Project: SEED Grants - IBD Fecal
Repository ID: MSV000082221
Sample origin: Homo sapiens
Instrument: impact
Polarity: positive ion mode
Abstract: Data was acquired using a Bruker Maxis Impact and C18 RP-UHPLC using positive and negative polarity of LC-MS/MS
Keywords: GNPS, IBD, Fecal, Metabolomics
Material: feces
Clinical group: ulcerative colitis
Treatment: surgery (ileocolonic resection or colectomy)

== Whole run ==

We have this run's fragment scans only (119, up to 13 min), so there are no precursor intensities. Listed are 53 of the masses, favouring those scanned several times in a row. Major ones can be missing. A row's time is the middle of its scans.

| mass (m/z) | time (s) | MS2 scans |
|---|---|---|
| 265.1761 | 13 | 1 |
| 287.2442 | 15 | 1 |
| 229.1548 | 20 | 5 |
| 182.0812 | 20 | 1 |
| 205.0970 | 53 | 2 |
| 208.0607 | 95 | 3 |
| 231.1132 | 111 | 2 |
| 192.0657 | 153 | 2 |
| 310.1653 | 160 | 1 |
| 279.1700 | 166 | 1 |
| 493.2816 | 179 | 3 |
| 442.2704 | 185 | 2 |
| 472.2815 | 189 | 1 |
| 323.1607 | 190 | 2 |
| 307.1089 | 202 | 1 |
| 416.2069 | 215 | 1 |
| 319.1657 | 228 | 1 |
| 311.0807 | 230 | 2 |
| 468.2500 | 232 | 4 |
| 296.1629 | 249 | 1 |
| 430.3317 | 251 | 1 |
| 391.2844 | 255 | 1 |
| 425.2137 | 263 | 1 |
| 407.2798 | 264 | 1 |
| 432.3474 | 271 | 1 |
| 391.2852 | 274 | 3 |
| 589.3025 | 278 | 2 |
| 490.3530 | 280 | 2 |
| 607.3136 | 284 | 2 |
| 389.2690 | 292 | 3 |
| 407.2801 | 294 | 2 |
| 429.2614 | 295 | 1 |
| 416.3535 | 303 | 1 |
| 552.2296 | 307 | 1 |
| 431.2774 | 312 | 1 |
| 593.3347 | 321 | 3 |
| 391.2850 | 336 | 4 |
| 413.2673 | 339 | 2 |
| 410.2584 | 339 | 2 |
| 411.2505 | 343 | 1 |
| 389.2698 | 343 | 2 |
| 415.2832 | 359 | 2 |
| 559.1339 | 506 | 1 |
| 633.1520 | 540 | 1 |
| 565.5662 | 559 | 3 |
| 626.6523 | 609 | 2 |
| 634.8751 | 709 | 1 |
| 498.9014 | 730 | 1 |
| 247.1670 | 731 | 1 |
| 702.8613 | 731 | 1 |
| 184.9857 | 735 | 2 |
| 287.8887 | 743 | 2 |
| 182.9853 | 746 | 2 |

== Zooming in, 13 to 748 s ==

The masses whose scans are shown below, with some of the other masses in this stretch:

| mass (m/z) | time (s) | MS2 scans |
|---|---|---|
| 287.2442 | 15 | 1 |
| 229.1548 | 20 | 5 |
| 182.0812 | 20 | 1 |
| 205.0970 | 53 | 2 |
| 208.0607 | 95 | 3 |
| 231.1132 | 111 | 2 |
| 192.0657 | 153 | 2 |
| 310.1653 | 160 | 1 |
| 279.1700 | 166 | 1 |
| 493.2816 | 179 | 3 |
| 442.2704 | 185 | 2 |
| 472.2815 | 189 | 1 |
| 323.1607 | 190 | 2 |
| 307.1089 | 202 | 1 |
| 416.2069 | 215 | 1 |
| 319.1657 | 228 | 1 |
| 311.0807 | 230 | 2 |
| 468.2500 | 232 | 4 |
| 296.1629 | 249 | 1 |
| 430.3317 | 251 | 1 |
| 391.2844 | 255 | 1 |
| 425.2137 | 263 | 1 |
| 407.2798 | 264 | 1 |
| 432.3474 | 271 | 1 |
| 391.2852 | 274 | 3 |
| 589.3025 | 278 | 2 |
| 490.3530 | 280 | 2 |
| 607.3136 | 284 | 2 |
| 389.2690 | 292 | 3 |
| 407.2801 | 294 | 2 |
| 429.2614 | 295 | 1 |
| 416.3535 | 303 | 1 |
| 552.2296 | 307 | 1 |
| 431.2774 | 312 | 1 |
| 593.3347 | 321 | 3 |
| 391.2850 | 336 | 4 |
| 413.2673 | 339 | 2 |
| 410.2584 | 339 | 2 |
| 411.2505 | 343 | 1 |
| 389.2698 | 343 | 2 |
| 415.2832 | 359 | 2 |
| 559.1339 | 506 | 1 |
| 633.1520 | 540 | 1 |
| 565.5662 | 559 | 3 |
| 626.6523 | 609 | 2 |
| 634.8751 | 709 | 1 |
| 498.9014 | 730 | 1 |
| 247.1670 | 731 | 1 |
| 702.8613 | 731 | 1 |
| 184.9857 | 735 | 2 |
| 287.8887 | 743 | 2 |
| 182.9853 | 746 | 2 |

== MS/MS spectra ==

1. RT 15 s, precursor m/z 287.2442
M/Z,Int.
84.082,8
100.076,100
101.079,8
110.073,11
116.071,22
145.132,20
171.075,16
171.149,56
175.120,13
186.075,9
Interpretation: [M+H]+ of C14H30N4O2; best candidate, uncertain: N1,N12-Diacetylspermine, CC(=O)NCCCNCCCCNCCCNC(C)=O. Likely class: Carboximidic acids and derivatives. A better scan would help confirm this.
Candidates for C14H30N4O2 [M+H]+, with the chance of each: N1,N12-Diacetylspermine, CC(=O)NCCCNCCCCNCCCNC(C)=O (0.68); none of these (0.32)

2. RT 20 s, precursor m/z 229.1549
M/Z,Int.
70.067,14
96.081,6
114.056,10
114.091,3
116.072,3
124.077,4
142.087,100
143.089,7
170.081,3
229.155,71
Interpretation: [M]+ of C11H21N2O3; best candidate, uncertain: Tmap, CC(C(=O)N1CCCC1C(=O)[O-])[N+](C)(C)C.
Candidates, with the chance of each: Tmap, CC(C(=O)N1CCCC1C(=O)[O-])[N+](C)(C)C as [M]+ (0.69); C[N+](C)(C)CCC(=O)N1CCCC1C(=O)O as [M]+ (in silico) (0.03); none of these (0.28)

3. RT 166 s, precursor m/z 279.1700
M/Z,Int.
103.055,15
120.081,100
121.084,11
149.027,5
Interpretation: Tentatively 2-[[(2S)-2-amino-3-phenylpropanoyl]amino]hexanoic acid, CCCCC(NC(=O)C(N)Cc1ccccc1)C(=O)O or a related isomer (C15H22N2O3, [M+H]+). Likely class: Carboxylic acids and derivatives.

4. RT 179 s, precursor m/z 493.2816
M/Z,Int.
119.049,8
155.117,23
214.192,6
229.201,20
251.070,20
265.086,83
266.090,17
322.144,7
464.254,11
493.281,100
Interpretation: Assigned ions: 265.086 C17H13O3+, 251.070 C16H11O3+, 229.201 C11H25N4O+, 155.117 C8H15N2O+. Tentatively O=C1C2c3cc(ccc3OC2c2ccc(O)cc2)C2CC(O)=NCCCN1CCCCNCCCN2 or a related isomer (C28H36N4O4, [M+H]+).
Candidates for C28H36N4O4 [M+H]+, with the chance of each: O=C1C2c3cc(ccc3OC2c2ccc(O)cc2)C2CC(O)=NCCCN1CCCCNCCCN2 (0.35); O=C1CC2NCCCNCCCCN(CCCN1)C(=O)C=Cc1ccc(O)c(c1)Oc1ccc2cc1 (0.12); O=C1CC2NCCCNCCCCN(CCCN1)C(=O)C1c3c(cccc32)OC1c1ccc(O)cc1 (0.11); O=C1CC2NCCCCNCCCN(CCCN1)C(=O)C1c3cc2ccc3OC1c1ccc(O)cc1 (0.06); none of these (0.36)

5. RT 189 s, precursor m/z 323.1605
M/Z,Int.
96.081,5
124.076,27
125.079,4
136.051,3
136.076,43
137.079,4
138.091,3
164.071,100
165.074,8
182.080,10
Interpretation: Assigned product ions: 164.071 C9H10NO2+, 136.076 C8H10NO+, 124.076 C7H10NO+. Ion formula probably C16H23N2O5+.

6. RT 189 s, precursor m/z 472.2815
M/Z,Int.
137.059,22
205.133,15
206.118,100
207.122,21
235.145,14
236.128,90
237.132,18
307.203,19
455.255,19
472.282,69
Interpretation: Losses from the precursor: NH3 to 455.255. Assigned ions: 236.128 C13H18NO3+, 206.118 C12H16NO2+. Ion formula probably C26H38N3O5+.
Candidates for C26H37N3O5 [M+H]+, with the chance of each: COc1cc(CCC(=O)NCCCN(CCCCN)C(=O)CCc2ccc(O)cc2)ccc1O (in silico) (0.07); COc1cc(CCC(=O)NCCCCNCCCNC(=O)CCc2ccc(O)cc2)ccc1O (in silico) (0.03); none of these (0.90)

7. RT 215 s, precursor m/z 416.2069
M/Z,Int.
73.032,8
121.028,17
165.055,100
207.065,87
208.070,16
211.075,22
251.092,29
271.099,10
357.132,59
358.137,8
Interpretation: Losses from the precursor: C3H9N to 357.132. Ion formula probably C23H30NO6+.

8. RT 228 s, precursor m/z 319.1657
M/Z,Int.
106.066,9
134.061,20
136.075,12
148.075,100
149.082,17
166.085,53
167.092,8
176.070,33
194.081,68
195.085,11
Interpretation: Assigned ions: 194.081 C10H12NO3+, 176.070 C10H10NO2+, 166.085 C9H12NO2+, 148.075 C9H10NO+. C17H23N2O4+; most likely C17H22N2O4 as [M+H]+. No structure assigned.

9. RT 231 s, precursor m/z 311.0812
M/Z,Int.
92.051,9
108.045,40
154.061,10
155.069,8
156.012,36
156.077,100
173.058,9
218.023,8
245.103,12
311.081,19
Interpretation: [M+H]+ of C12H14N4O4S, probably Sulfadimethoxine, COc1cc(NS(=O)(=O)c2ccc(N)cc2)nc(OC)n1. Likely class: Benzene and substituted derivatives.
Candidates for C12H14N4O4S [M+H]+, with the chance of each: Sulfadimethoxine, COc1cc(NS(=O)(=O)c2ccc(N)cc2)nc(OC)n1 (0.79); sulphamoprine, COc1cc(OC)nc(NS(=O)(=O)c2ccc(N)cc2)n1 (0.09); Sulfadoxine, COc1ncnc(NS(=O)(=O)c2ccc(N)cc2)c1OC (0.05); none of these (0.07)

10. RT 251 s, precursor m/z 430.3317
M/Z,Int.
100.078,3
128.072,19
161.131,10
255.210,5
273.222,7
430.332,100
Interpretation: Composition C27H44NO3+; not identified further. A better scan would help confirm this.

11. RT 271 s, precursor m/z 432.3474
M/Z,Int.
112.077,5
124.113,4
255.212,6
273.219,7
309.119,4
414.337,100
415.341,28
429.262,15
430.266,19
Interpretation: Losses from the precursor: H2O to 414.337. Ion formula probably C27H46NO3+. This ion alone may not settle the call.

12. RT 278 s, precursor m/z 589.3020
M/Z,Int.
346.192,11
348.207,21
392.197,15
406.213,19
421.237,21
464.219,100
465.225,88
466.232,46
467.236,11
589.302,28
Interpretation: C33H41N4O6+; most likely C33H40N4O6 as [M+H]+. No structure assigned. Likely class: Tetrapyrroles and derivatives.
Candidates for C33H40N4O6 [M+H]+, with the chance of each: CC=C1C(=CC2=NC(=Cc3[nH]c(CC4NC(=O)C(CC)=C4C)c(C)c3CCC(=O)O)C(CCC(=O)O)=C2C)NC(=O)C1C (in silico) (0.13); none of these (0.87)

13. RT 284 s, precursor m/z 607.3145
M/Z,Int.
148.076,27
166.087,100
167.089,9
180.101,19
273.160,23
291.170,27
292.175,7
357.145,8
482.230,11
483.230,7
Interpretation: Fragment formulas: 291.170 C16H23N2O3+, 273.160 C16H21N2O2+, 166.087 C9H12NO2+, 148.076 C9H10NO+. C33H43N4O7+; most likely C33H42N4O7 as [M+H]+. No structure assigned. Likely class: Tetrapyrroles and derivatives.

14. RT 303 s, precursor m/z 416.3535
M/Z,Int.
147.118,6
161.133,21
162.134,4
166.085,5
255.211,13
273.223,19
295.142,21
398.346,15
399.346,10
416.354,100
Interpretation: Composition C27H46NO2+; not identified further. A better scan would help confirm this.

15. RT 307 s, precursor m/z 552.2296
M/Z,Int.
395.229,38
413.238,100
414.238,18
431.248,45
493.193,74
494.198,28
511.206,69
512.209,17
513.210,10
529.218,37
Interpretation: Ranked ion formulas (unconfirmed): C20H40N3NaO11P+ 0.49. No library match.

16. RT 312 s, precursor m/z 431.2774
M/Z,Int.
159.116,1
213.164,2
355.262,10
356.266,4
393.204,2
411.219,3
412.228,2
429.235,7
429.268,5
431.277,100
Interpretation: cholic acid, CC(CCC(=O)O)C1CCC2C3C(O)CC4CC(O)CCC4(C)C3CC(O)C12C or a close isomer (C24H40O5, [M+Na]+).

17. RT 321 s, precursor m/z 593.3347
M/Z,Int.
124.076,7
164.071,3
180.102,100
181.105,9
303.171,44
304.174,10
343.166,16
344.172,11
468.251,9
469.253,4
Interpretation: Fragments: 343.166 C19H23N2O4+, 303.171 C17H23N2O3+, 180.102 C10H14NO2+. [M+H]+ of C33H44N4O6; best candidate, uncertain: Urobilinogen, CCC1=C(C)C(Cc2[nH]c(Cc3[nH]c(CC4NC(=O)C(C)=C4CC)c(C)c3CCC(=O)O)c(CCC(=O)O)c2C)NC1=O. Likely class: Tetrapyrroles and derivatives.
Candidates for C33H44N4O6 [M+H]+, with the chance of each: Urobilinogen, CCC1=C(C)C(Cc2[nH]c(Cc3[nH]c(CC4NC(=O)C(C)=C4CC)c(C)c3CCC(=O)O)c(CCC(=O)O)c2C)NC1=O (0.65); CCC1=C(C)C(Cc2[nH]c(Cc3[nH]c(CC4NC(=O)C(CC)=C4C)c(C)c3CCC(=O)O)c(CCC(=O)O)c2C)NC1=O (0.06); none of these (0.29)

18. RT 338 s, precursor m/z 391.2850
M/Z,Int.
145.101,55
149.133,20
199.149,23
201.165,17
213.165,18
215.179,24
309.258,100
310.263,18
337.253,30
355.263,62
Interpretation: The precursor loses H4O2 (two waters) to 355.263. Neutral formula C24H38O4 ([M+H]+); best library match 12-Ketolithocholic acid, SMILES CC(CCC(=O)O)C1CCC2C3CCC4CC(O)CCC4(C)C3CC(=O)C12C. (Steroids and steroid derivatives)

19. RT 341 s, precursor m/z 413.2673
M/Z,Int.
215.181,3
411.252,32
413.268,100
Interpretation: Elutes with scan 18, and together they fit one molecule, C24H38O4, as [M+H]+ there and [M+Na]+ here. So this ion is probably C24H38NaO4+.

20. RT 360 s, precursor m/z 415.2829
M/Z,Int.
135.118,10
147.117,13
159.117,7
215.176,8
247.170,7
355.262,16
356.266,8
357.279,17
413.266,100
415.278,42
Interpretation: Losses from the precursor: C2H4O2 to 355.262. Composition C24H40NaO4+; not identified further.

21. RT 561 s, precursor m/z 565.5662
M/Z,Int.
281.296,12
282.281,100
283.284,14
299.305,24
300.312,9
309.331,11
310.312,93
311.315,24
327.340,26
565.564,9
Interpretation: Ion formula probably C36H73N2O2+. The call may need more than this one scan.

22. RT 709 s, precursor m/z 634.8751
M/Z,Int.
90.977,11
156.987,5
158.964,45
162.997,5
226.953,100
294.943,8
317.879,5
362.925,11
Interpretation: Likely salt cluster ion.

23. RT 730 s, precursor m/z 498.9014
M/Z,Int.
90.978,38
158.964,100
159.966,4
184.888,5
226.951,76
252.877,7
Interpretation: Likely salt cluster ion.

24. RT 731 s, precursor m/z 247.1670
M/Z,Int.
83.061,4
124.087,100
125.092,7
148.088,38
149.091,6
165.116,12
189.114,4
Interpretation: Ion formula probably C12H19N6+.

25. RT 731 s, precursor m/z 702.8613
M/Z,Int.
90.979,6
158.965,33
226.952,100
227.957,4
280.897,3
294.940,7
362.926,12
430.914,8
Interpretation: Likely salt cluster ion. A better scan would help confirm this.

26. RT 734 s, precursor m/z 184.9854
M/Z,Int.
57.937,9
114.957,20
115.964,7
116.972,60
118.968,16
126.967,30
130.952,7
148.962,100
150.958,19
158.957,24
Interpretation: Likely inorganic or metal-containing ion.

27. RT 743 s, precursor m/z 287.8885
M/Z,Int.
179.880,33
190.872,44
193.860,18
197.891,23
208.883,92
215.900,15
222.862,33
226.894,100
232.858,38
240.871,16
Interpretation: Likely inorganic or metal-containing ion.

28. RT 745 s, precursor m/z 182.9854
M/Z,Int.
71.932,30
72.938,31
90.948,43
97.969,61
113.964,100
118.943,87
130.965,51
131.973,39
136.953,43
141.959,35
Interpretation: Likely inorganic or metal-containing ion.

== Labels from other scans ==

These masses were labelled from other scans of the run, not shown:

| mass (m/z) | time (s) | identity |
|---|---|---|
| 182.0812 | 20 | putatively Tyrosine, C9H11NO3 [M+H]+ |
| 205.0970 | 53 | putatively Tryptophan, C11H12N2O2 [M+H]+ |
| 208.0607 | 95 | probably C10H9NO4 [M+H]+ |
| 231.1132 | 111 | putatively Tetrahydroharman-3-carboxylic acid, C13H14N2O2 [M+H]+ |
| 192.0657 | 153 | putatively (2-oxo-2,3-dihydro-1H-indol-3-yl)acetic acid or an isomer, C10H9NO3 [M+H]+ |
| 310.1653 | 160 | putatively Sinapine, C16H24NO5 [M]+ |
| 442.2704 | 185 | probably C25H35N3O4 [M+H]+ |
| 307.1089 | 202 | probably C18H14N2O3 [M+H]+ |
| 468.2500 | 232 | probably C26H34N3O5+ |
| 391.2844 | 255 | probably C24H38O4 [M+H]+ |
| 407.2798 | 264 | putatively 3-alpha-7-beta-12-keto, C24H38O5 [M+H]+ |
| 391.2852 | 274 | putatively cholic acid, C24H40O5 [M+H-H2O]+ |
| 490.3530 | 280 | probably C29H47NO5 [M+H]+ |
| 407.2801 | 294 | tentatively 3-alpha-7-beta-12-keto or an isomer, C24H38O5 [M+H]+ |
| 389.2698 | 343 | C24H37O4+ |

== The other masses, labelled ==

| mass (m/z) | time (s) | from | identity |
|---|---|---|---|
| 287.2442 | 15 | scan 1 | tentatively N1,N12-Diacetylspermine, C14H30N4O2 [M+H]+ |
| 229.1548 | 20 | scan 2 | tentatively Tmap, C11H21N2O3 [M]+ |
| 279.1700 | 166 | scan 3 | tentatively 2-[[(2S)-2-amino-3-phenylpropanoyl]amino]hexanoic acid or an isomer, C15H22N2O3 [M+H]+ |
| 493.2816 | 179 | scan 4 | tentatively O=C1C2c3cc(ccc3OC2c2ccc(O)cc2)C2CC(O)=NCCCN1CCCCNCCCN2 or an isomer, C28H36N4O4 [M+H]+ |
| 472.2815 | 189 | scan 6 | tentatively C26H38N3O5+ |
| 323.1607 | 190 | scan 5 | tentatively C16H23N2O5+ |
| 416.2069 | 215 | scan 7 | tentatively C23H30NO6+ |
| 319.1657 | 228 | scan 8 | probably C17H22N2O4 [M+H]+ |
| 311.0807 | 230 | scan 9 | likely Sulfadimethoxine, C12H14N4O4S [M+H]+, often an added standard |
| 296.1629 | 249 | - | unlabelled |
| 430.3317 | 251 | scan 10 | probably C27H44NO3+ |
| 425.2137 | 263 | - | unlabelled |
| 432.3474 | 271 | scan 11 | tentatively C27H46NO3+ |
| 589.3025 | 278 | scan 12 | probably C33H40N4O6 [M+H]+ |
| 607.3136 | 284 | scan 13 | probably C33H42N4O7 [M+H]+ |
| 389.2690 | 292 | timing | probably [M+H-H2O]+ of the molecule that gives 407.2801 (tentatively 3-alpha-7-beta-12-keto or an isomer) |
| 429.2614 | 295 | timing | probably [M+Na]+ of the molecule that gives 407.2801 (tentatively 3-alpha-7-beta-12-keto or an isomer) |
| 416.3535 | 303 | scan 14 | probably C27H46NO2+ |
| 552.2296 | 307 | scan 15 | unlabelled |
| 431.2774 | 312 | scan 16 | likely cholic acid or an isomer, C24H40O5 [M+Na]+ |
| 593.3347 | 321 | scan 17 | tentatively Urobilinogen, C33H44N4O6 [M+H]+ |
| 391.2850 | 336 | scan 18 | putatively 12-Ketolithocholic acid, C24H38O4 [M+H]+ |
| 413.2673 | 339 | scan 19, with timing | probably [M+Na]+ of the molecule that gives 391.2850 (putatively 12-Ketolithocholic acid) |
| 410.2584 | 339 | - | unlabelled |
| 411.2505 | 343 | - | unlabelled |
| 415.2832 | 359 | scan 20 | probably C24H40NaO4+ |
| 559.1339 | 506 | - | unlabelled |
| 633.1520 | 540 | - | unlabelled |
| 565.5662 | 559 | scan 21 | tentatively C36H73N2O2+ |
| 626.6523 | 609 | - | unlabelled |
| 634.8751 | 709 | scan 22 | probably a salt cluster ion |
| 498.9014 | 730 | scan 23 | probably a salt cluster ion |
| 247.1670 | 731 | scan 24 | tentatively C12H19N6+ |
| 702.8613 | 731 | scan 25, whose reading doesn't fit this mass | unlabelled |
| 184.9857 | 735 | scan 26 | probably an inorganic or metal-containing ion |
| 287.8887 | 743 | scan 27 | probably an inorganic or metal-containing ion |
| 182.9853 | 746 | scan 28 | probably an inorganic or metal-containing ion |

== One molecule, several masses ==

- At 294 s, 3 masses probably come from one molecule, tentatively 3-alpha-7-beta-12-keto or an isomer (C24H38O5): 407.2801 [M+H]+, 429.2614 [M+Na]+ and 389.2690 [M+H-H2O]+.
- At 336 s, 2 masses probably come from one molecule, putatively 12-Ketolithocholic acid (C24H38O4): 391.2850 [M+H]+ and 413.2673 [M+Na]+.